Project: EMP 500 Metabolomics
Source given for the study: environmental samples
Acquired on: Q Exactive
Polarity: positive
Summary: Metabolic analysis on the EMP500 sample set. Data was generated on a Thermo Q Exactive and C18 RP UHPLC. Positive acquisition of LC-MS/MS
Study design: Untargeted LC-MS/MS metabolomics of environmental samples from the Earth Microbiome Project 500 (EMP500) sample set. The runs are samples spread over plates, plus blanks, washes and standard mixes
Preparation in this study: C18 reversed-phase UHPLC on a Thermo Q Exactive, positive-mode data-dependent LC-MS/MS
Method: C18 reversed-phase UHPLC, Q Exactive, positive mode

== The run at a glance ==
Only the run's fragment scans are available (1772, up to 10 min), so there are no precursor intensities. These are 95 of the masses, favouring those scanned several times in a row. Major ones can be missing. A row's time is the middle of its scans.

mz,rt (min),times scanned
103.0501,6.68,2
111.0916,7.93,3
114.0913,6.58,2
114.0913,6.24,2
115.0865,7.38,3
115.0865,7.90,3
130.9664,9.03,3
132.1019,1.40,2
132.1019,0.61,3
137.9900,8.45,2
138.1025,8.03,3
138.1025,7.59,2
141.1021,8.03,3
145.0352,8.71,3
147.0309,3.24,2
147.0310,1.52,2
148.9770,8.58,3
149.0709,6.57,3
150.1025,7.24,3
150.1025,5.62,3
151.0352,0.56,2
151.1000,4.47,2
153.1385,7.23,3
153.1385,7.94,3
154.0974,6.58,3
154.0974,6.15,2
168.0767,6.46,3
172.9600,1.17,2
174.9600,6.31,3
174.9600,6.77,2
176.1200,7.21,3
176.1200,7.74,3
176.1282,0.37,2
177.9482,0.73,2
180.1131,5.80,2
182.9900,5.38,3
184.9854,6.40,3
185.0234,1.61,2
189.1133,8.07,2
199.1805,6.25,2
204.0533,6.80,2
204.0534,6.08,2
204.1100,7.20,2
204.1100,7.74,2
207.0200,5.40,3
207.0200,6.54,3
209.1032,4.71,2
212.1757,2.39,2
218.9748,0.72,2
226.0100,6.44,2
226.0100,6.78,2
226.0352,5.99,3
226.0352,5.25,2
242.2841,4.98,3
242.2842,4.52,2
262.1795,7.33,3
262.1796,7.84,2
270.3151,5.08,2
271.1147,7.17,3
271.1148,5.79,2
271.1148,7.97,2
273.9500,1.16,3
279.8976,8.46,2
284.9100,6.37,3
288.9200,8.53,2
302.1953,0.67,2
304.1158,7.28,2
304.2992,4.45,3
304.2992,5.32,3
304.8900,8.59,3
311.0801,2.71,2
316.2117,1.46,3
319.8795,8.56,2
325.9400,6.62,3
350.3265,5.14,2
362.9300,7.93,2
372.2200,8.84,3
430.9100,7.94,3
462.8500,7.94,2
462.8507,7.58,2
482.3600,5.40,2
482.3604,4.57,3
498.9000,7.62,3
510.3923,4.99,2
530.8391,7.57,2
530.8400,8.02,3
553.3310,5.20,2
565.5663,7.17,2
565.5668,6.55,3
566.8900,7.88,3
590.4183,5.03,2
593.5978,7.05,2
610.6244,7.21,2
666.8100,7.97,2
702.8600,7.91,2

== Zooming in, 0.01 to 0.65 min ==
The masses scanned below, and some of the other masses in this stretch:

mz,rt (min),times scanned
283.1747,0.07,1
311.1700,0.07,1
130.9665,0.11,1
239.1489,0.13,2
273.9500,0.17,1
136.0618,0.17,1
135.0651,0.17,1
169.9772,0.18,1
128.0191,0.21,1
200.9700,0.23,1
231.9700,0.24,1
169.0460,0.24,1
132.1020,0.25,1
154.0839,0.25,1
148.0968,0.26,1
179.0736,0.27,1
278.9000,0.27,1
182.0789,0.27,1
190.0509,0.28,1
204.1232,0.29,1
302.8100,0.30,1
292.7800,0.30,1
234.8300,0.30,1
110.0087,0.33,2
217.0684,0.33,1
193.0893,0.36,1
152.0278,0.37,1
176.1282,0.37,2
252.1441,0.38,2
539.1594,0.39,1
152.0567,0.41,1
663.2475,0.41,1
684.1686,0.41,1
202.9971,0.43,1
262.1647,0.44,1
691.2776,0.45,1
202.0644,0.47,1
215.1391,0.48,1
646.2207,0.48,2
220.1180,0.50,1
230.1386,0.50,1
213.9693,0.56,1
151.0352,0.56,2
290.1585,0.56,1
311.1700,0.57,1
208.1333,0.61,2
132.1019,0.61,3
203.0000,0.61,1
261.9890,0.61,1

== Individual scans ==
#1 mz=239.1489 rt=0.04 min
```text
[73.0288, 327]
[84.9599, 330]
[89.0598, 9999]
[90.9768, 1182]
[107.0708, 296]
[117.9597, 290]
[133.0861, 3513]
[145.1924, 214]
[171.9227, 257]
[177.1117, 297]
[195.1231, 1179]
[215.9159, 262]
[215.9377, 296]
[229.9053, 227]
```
Ion formula C10H23O6+; adduct and structure open. Likely class: Organooxygen compounds. Possibly formed in the source.
Fragment ions: m/z 89.0598 C4H9O2+; m/z 133.0861 C6H13O3+; m/z 195.1231 C8H19O5+ (loss of C2H4O)

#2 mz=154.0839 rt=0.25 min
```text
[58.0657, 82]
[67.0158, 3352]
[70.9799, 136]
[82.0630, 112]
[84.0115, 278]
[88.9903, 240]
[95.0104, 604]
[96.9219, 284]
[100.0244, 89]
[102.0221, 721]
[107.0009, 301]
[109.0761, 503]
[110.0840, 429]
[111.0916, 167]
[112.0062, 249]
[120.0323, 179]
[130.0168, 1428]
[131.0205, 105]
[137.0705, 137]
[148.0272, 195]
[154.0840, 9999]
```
C6H13NNaO2+; most likely C6H13NO2 as [M+Na]+. No structure assigned.
Fragment ions: m/z 67.0158 C2H4NaO+ (loss of C4H9NO); m/z 95.0104 C3H4NaO2+ (loss of C3H9N); m/z 154.0840 precursor

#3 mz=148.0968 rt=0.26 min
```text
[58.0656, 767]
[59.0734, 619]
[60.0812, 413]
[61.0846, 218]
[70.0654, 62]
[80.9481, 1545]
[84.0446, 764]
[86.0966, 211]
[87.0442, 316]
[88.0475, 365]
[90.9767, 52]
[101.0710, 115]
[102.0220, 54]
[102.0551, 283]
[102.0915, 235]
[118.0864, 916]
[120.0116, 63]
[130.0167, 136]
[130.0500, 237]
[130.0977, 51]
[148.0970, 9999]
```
Ion formula C6H14NO3+; adduct and structure open.
Fragment ions: m/z 58.0656 C3H8N+ (loss of C3H6O3); m/z 60.0812 C3H10N+ (loss of C3H4O3); m/z 70.0654 C4H8N+ (loss of C2H6O3); m/z 84.0446 C4H6NO+; m/z 86.0966 C5H12N+ (loss of CH2O3); m/z 87.0442 C4H7O2+ (loss of C2H7NO); m/z 102.0551 C4H8NO2+ (loss of C2H6O); m/z 102.0915 C5H12NO+ (loss of CH2O2); m/z 118.0864 C5H12NO2+ (loss of CH2O); m/z 148.0970 precursor

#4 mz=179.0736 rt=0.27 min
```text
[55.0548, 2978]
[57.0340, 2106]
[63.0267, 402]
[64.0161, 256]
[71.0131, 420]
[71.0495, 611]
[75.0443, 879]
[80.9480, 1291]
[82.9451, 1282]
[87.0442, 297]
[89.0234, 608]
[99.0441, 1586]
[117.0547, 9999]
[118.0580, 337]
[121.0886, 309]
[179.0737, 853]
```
C7H14O3S, [M+H]+, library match (level 2). SMILES C[S+](C)CCC(O)CC(=O)[O-] Regioisomers cannot be ruled out by MS2. (Hydroxy acids and derivatives).
Fragment ions: m/z 55.0548 C4H7+; m/z 57.0340 C3H5O+; m/z 63.0267 C2H7S+; m/z 71.0131 C3H3O2+; m/z 71.0495 C4H7O+; m/z 75.0443 C3H7O2+; m/z 87.0442 C4H7O2+ (loss of C3H8OS); m/z 89.0234 C3H5O3+ (loss of C4H10S); m/z 99.0441 C5H7O2+; m/z 117.0547 C5H9O3+ (loss of C2H6S); m/z 179.0737 precursor

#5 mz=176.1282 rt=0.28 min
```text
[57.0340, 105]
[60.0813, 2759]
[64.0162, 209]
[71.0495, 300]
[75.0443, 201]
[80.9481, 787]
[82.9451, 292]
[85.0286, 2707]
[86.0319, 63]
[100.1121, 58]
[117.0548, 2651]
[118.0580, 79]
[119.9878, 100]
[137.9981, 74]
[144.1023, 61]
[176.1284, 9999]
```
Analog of CAR 4:0; mass difference -56.0262, -C3H4O. 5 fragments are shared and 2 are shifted. Likely C8H17NO3, observed as [M+H]+. Treat the relationship as a lead only.
Fragment ions: m/z 60.0813 C3H10N+; m/z 71.0495 C4H7O+; m/z 85.0286 C4H5O2+; m/z 117.0548 C5H9O3+ (loss of C3H9N); m/z 144.1023 C7H14NO2+ (loss of CH4O); m/z 176.1284 precursor

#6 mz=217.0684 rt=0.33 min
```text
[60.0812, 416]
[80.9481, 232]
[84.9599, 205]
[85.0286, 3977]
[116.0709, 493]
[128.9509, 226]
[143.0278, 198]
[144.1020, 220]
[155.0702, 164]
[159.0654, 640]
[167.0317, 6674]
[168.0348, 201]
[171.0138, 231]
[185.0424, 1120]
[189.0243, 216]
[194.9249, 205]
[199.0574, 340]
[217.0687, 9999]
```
C7H14NaO6+; most likely C7H14O6 as [M+Na]+. No structure assigned.
Fragment ions: m/z 85.0286 C4H5O2+; m/z 159.0654 C7H11O4+; m/z 185.0424 C6H10NaO5+ (loss of CH4O); m/z 199.0574 C7H12NaO5+ (loss of H2O); m/z 217.0687 precursor

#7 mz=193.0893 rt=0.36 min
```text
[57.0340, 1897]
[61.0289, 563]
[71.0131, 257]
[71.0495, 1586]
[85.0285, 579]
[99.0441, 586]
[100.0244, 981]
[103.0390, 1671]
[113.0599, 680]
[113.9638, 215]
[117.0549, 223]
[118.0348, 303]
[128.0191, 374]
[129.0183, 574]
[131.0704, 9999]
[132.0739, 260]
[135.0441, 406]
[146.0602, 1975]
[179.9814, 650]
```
C8H17O3S+; most likely C8H17O3S as [M]+. No structure assigned.
Ranked candidates for C8H17O3S [M]+: COC(=O)CC(O)CC[S+](C)C (in silico) (0.19); not listed (0.81)
Fragment ions: m/z 57.0340 C3H5O+; m/z 61.0289 C2H5O2+; m/z 71.0495 C4H7O+; m/z 85.0285 C4H5O2+; m/z 99.0441 C5H7O2+; m/z 103.0390 C4H7O3+ (loss of C4H10S); m/z 113.0599 C6H9O2+; m/z 131.0704 C6H11O3+ (loss of C2H6S)

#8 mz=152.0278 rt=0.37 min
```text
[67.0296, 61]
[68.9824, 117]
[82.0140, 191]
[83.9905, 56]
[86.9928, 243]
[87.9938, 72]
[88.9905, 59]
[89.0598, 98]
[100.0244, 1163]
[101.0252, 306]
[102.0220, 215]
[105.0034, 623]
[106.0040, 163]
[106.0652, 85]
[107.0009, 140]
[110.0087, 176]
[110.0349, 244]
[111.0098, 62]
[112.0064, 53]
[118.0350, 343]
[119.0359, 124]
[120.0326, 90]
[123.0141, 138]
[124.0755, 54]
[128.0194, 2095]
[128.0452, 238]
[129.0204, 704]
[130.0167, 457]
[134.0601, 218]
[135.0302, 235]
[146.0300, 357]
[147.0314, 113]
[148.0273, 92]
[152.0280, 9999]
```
No confident formula. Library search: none.

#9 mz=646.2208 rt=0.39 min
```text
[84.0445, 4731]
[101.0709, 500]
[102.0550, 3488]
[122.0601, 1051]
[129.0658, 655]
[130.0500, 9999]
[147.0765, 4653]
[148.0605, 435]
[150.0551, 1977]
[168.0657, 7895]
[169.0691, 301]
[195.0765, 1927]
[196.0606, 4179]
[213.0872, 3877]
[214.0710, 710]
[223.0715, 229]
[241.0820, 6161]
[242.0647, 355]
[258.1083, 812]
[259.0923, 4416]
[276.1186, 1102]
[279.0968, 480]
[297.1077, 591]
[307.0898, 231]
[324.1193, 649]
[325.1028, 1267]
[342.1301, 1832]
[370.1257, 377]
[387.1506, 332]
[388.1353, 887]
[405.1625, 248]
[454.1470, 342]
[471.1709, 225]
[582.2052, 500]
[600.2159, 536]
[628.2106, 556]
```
C25H36N5O15+; most likely C25H35N5O15 as [M+H]+. No structure assigned. Likely class: Carboxylic acids and derivatives.
Fragment ions: m/z 84.0445 C4H6NO+; m/z 101.0709 C4H9N2O+; m/z 102.0550 C4H8NO2+; m/z 122.0601 C7H8NO+; m/z 129.0658 C5H9N2O2+; m/z 130.0500 C5H8NO3+; m/z 147.0765 C5H11N2O3+; m/z 148.0605 C5H10NO4+; m/z 150.0551 C8H8NO2+; m/z 168.0657 C8H10NO3+; m/z 195.0765 C9H11N2O3+; m/z 196.0606 C9H10NO4+; m/z 213.0872 C9H13N2O4+; m/z 214.0710 C9H12NO5+; m/z 241.0820 C10H13N2O5+; m/z 258.1083 C10H16N3O5+; m/z 259.0923 C10H15N2O6+; m/z 276.1186 C10H18N3O6+; m/z 279.0968 C13H15N2O5+; m/z 297.1077 C13H17N2O6+; m/z 324.1193 C14H18N3O6+; m/z 325.1028 C14H17N2O7+; m/z 342.1301 C14H20N3O7+; m/z 388.1353 C15H22N3O9+; m/z 582.2052 C24H32N5O12+ (loss of CH2O2 + H2O); m/z 600.2159 C24H34N5O13+ (loss of CH2O2); m/z 628.2106 C25H34N5O14+ (loss of H2O)

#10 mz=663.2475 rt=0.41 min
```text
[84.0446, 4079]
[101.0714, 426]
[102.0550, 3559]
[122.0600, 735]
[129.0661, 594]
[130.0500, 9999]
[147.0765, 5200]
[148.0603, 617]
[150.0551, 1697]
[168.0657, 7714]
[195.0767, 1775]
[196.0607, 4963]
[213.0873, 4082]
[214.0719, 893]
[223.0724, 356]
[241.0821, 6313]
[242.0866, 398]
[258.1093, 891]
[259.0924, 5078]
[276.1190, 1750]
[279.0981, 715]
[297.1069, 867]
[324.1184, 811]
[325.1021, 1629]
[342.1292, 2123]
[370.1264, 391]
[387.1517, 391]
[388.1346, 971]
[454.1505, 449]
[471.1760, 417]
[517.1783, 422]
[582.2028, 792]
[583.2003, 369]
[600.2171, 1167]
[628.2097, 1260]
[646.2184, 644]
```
Elutes with scan 9, and the two masses fit one molecule, C25H35N5O15, as [M+H]+ there and [M+NH4]+ here. That would make the ion C25H39N6O15+.
Fragment ions: m/z 84.0446 C4H6NO+; m/z 101.0714 C4H9N2O+; m/z 102.0550 C4H8NO2+; m/z 122.0600 C7H8NO+; m/z 129.0661 C5H9N2O2+; m/z 130.0500 C5H8NO3+; m/z 147.0765 C5H11N2O3+; m/z 148.0603 C5H10NO4+; m/z 150.0551 C8H8NO2+; m/z 168.0657 C8H10NO3+; m/z 195.0767 C9H11N2O3+; m/z 196.0607 C9H10NO4+; m/z 213.0873 C9H13N2O4+; m/z 241.0821 C10H13N2O5+; m/z 258.1093 C10H16N3O5+; m/z 259.0924 C10H15N2O6+; m/z 276.1190 C10H18N3O6+; m/z 324.1184 C14H18N3O6+; m/z 342.1292 C14H20N3O7+; m/z 388.1346 C15H22N3O9+; m/z 517.1783 C20H29N4O12+; m/z 582.2028 C24H32N5O12+; m/z 600.2171 C24H34N5O13+ (loss of CH5NO2); m/z 628.2097 C25H34N5O14+ (loss of H2O + NH3); m/z 646.2184 C25H36N5O15+ (loss of NH3)

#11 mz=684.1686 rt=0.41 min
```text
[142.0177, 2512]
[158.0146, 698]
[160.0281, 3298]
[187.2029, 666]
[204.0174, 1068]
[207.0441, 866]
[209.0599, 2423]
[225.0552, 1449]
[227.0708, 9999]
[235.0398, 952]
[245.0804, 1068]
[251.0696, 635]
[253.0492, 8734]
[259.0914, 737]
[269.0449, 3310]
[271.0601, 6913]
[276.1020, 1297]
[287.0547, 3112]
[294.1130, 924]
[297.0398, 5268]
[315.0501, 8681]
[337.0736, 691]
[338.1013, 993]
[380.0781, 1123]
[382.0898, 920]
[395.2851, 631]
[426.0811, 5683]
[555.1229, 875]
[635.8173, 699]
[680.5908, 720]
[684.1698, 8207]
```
Candidate ion formulas, none certain: C29H35NO16P+ 0.18. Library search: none.

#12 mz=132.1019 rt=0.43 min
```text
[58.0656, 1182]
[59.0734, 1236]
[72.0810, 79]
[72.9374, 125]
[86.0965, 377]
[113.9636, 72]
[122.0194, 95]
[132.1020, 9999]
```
Ion formula C6H14NO2+; adduct and structure open. Possibly formed in the source.
Fragment ions: m/z 58.0656 C3H8N+ (loss of C3H6O2); m/z 72.0810 C4H10N+ (loss of C2H4O2); m/z 86.0965 C5H12N+ (loss of CH2O2); m/z 132.1020 precursor

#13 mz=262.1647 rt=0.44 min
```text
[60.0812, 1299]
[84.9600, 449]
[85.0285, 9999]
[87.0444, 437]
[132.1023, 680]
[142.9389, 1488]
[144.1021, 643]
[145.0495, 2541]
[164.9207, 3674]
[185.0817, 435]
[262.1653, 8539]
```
Lipid: CAR 5:0;O (C12H23NO5, [M+H]+). Only the carbons, unsaturation and extra oxygens of the chain are known.
Fragment ions: m/z 60.0812 C3H10N+; m/z 85.0285 C4H5O2+; m/z 87.0444 C4H7O2+; m/z 132.1023 C6H14NO2+; m/z 144.1021 C7H14NO2+; m/z 145.0495 C6H9O4+; m/z 185.0817 C9H13O4+; m/z 262.1653 precursor

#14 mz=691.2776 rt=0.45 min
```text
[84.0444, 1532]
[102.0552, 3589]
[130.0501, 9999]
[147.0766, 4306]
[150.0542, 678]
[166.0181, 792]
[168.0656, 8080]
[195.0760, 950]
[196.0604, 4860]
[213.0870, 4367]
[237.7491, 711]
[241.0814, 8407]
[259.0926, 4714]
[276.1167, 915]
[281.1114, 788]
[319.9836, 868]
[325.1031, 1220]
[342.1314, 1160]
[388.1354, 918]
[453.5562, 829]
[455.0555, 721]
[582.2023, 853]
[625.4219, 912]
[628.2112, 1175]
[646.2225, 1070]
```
C27H43N6O15+; most likely C27H42N6O15 as [M+H]+. No structure assigned. Likely class: Carboxylic acids and derivatives.
Fragment ions: m/z 84.0444 C4H6NO+; m/z 102.0552 C4H8NO2+; m/z 130.0501 C5H8NO3+; m/z 147.0766 C5H11N2O3+; m/z 150.0542 C8H8NO2+; m/z 168.0656 C8H10NO3+; m/z 195.0760 C9H11N2O3+; m/z 196.0604 C9H10NO4+; m/z 213.0870 C9H13N2O4+; m/z 241.0814 C10H13N2O5+; m/z 259.0926 C10H15N2O6+; m/z 319.9836 C4H6N3O14+; m/z 325.1031 C14H17N2O7+; m/z 388.1354 C15H22N3O9+; m/z 628.2112 C25H34N5O14+; m/z 646.2225 C25H36N5O15+ (loss of C2H7N)

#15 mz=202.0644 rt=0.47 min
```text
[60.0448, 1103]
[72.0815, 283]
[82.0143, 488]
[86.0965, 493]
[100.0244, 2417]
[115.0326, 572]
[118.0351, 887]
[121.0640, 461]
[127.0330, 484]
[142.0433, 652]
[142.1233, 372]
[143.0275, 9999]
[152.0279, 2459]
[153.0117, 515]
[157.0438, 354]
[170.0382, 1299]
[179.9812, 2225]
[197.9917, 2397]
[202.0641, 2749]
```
Tentative composition C7H12N3O2S+.
Fragment ions: m/z 60.0448 C2H6NO+; m/z 86.0965 C5H12N+; m/z 115.0326 C4H7N2S+ (loss of C3H5NO2); m/z 127.0330 C5H7N2S+ (loss of C2H5NO2); m/z 142.0433 C5H8N3S+ (loss of C2H4O2); m/z 143.0275 C5H7N2OS+ (loss of C2H5NO); m/z 152.0279 C6H6N3S+; m/z 153.0117 C6H5N2OS+; m/z 170.0382 C6H8N3OS+ (loss of CH4O); m/z 202.0641 precursor

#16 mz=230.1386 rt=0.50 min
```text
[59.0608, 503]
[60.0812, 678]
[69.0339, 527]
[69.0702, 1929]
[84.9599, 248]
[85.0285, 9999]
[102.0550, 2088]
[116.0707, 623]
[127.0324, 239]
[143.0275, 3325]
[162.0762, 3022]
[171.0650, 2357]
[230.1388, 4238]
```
Fragments are those of a acylcarnitine. Mass fits CAR 4:1, C11H19NO4, as [M+H]+.
Fragment ions: m/z 60.0812 C3H10N+; m/z 69.0339 C4H5O+; m/z 69.0702 C5H9+; m/z 85.0285 C4H5O2+; m/z 102.0550 C4H8NO2+; m/z 116.0707 C5H10NO2+; m/z 162.0762 C6H12NO4+ (loss of C5H8); m/z 171.0650 C8H11O4+ (loss of C3H9N); m/z 230.1388 precursor

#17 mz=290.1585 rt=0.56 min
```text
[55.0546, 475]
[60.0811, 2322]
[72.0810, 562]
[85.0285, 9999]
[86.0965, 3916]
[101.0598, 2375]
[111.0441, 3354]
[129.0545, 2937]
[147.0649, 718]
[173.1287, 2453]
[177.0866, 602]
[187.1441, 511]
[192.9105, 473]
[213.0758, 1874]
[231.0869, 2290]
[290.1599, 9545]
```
Level 3: CAR 6:1;O2 | C13H23NO6 | [M+H]+. The places of the oxygens and of any double bond are not determined.
Fragment ions: m/z 55.0546 C4H7+; m/z 60.0811 C3H10N+; m/z 72.0810 C4H10N+; m/z 85.0285 C4H5O2+; m/z 86.0965 C5H12N+; m/z 101.0598 C5H9O2+; m/z 111.0441 C6H7O2+; m/z 129.0545 C6H9O3+; m/z 147.0649 C6H11O4+; m/z 213.0758 C10H13O5+; m/z 231.0869 C10H15O6+ (loss of C3H9N); m/z 290.1599 precursor

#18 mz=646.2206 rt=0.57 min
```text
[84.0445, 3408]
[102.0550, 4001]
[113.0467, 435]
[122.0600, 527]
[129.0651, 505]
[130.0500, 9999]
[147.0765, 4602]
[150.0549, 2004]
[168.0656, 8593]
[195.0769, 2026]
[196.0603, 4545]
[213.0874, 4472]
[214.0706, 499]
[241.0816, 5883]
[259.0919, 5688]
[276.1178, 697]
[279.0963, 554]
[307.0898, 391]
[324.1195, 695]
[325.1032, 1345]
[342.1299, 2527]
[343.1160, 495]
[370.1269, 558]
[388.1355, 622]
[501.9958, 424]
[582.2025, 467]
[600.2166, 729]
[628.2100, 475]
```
C25H36N5O15+; most likely C25H35N5O15 as [M+H]+. No structure assigned. Likely class: Carboxylic acids and derivatives.
Fragment ions: m/z 84.0445 C4H6NO+; m/z 102.0550 C4H8NO2+; m/z 122.0600 C7H8NO+; m/z 129.0651 C5H9N2O2+; m/z 130.0500 C5H8NO3+; m/z 147.0765 C5H11N2O3+; m/z 150.0549 C8H8NO2+; m/z 168.0656 C8H10NO3+; m/z 195.0769 C9H11N2O3+; m/z 196.0603 C9H10NO4+; m/z 213.0874 C9H13N2O4+; m/z 214.0706 C9H12NO5+; m/z 241.0816 C10H13N2O5+; m/z 259.0919 C10H15N2O6+; m/z 324.1195 C14H18N3O6+; m/z 325.1032 C14H17N2O7+; m/z 342.1299 C14H20N3O7+; m/z 388.1355 C15H22N3O9+; m/z 600.2166 C24H34N5O13+ (loss of CH2O2); m/z 628.2100 C25H34N5O14+ (loss of H2O)

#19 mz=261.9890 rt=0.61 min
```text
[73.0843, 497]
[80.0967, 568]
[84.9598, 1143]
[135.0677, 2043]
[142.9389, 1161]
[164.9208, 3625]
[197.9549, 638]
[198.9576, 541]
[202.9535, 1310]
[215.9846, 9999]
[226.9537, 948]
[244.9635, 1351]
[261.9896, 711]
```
Reads as inorganic or metal-containing ion.

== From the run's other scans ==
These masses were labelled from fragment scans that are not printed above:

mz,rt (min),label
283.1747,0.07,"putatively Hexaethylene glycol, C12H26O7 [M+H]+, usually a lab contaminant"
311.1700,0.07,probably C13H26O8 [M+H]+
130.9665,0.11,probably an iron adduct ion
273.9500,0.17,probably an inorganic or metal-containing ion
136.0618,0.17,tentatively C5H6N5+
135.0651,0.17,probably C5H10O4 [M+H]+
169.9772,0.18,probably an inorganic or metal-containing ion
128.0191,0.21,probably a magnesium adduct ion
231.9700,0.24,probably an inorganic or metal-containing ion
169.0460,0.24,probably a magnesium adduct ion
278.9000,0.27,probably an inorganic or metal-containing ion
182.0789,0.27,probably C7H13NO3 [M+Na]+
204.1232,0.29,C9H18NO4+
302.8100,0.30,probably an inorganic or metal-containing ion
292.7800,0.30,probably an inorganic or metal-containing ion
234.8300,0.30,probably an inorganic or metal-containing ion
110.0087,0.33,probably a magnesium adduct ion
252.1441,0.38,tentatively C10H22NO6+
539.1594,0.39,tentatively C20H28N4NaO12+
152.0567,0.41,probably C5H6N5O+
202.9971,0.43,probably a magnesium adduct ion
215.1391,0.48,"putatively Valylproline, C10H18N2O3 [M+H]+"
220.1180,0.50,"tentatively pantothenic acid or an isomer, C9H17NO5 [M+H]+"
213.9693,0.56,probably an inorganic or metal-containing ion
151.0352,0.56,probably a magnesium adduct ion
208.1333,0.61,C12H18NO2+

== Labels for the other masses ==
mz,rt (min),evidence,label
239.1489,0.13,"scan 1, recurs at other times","C10H23O6+ (perhaps background, or a peak's tail)"
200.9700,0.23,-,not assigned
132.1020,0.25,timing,probably [M+H]+ of the molecule that gives 154.0839 (C6H13NO2)
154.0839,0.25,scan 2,probably C6H13NO2 [M+Na]+
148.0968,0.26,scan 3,C6H14NO3+
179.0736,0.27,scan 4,"putatively C[S+](C)CCC(O)CC(=O)[O-], C7H14O3S [M+H]+"
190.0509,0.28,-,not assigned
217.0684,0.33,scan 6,probably C7H14O6 [M+Na]+
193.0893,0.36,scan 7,probably C8H17O3S [M]+
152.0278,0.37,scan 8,not assigned
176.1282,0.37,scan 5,probably C8H17NO3 [M+H]+
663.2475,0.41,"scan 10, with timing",probably [M+NH4]+ of the molecule that gives 646.2207 (C25H35N5O15)
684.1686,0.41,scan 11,not assigned
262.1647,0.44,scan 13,"CAR 5:0;O, C12H23NO5 [M+H]+"
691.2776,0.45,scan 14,probably C27H42N6O15 [M+H]+
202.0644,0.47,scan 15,tentatively C7H12N3O2S+
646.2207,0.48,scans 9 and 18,probably C25H35N5O15 [M+H]+
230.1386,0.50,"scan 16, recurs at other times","CAR 4:1, C11H19NO4 [M+H]+ (perhaps background, or a peak's tail)"
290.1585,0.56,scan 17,"CAR 6:1;O2, C13H23NO6 [M+H]+"
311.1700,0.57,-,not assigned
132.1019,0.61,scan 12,C6H14NO2+
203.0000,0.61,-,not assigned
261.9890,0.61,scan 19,probably an inorganic or metal-containing ion

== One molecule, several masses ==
- At 0.25 min, 2 masses probably come from one molecule, C6H13NO2: 154.0839 [M+Na]+ and 132.1020 [M+H]+.
- At 0.48 min, 2 masses probably come from one molecule, C25H35N5O15: 646.2207 [M+H]+ and 663.2475 [M+NH4]+.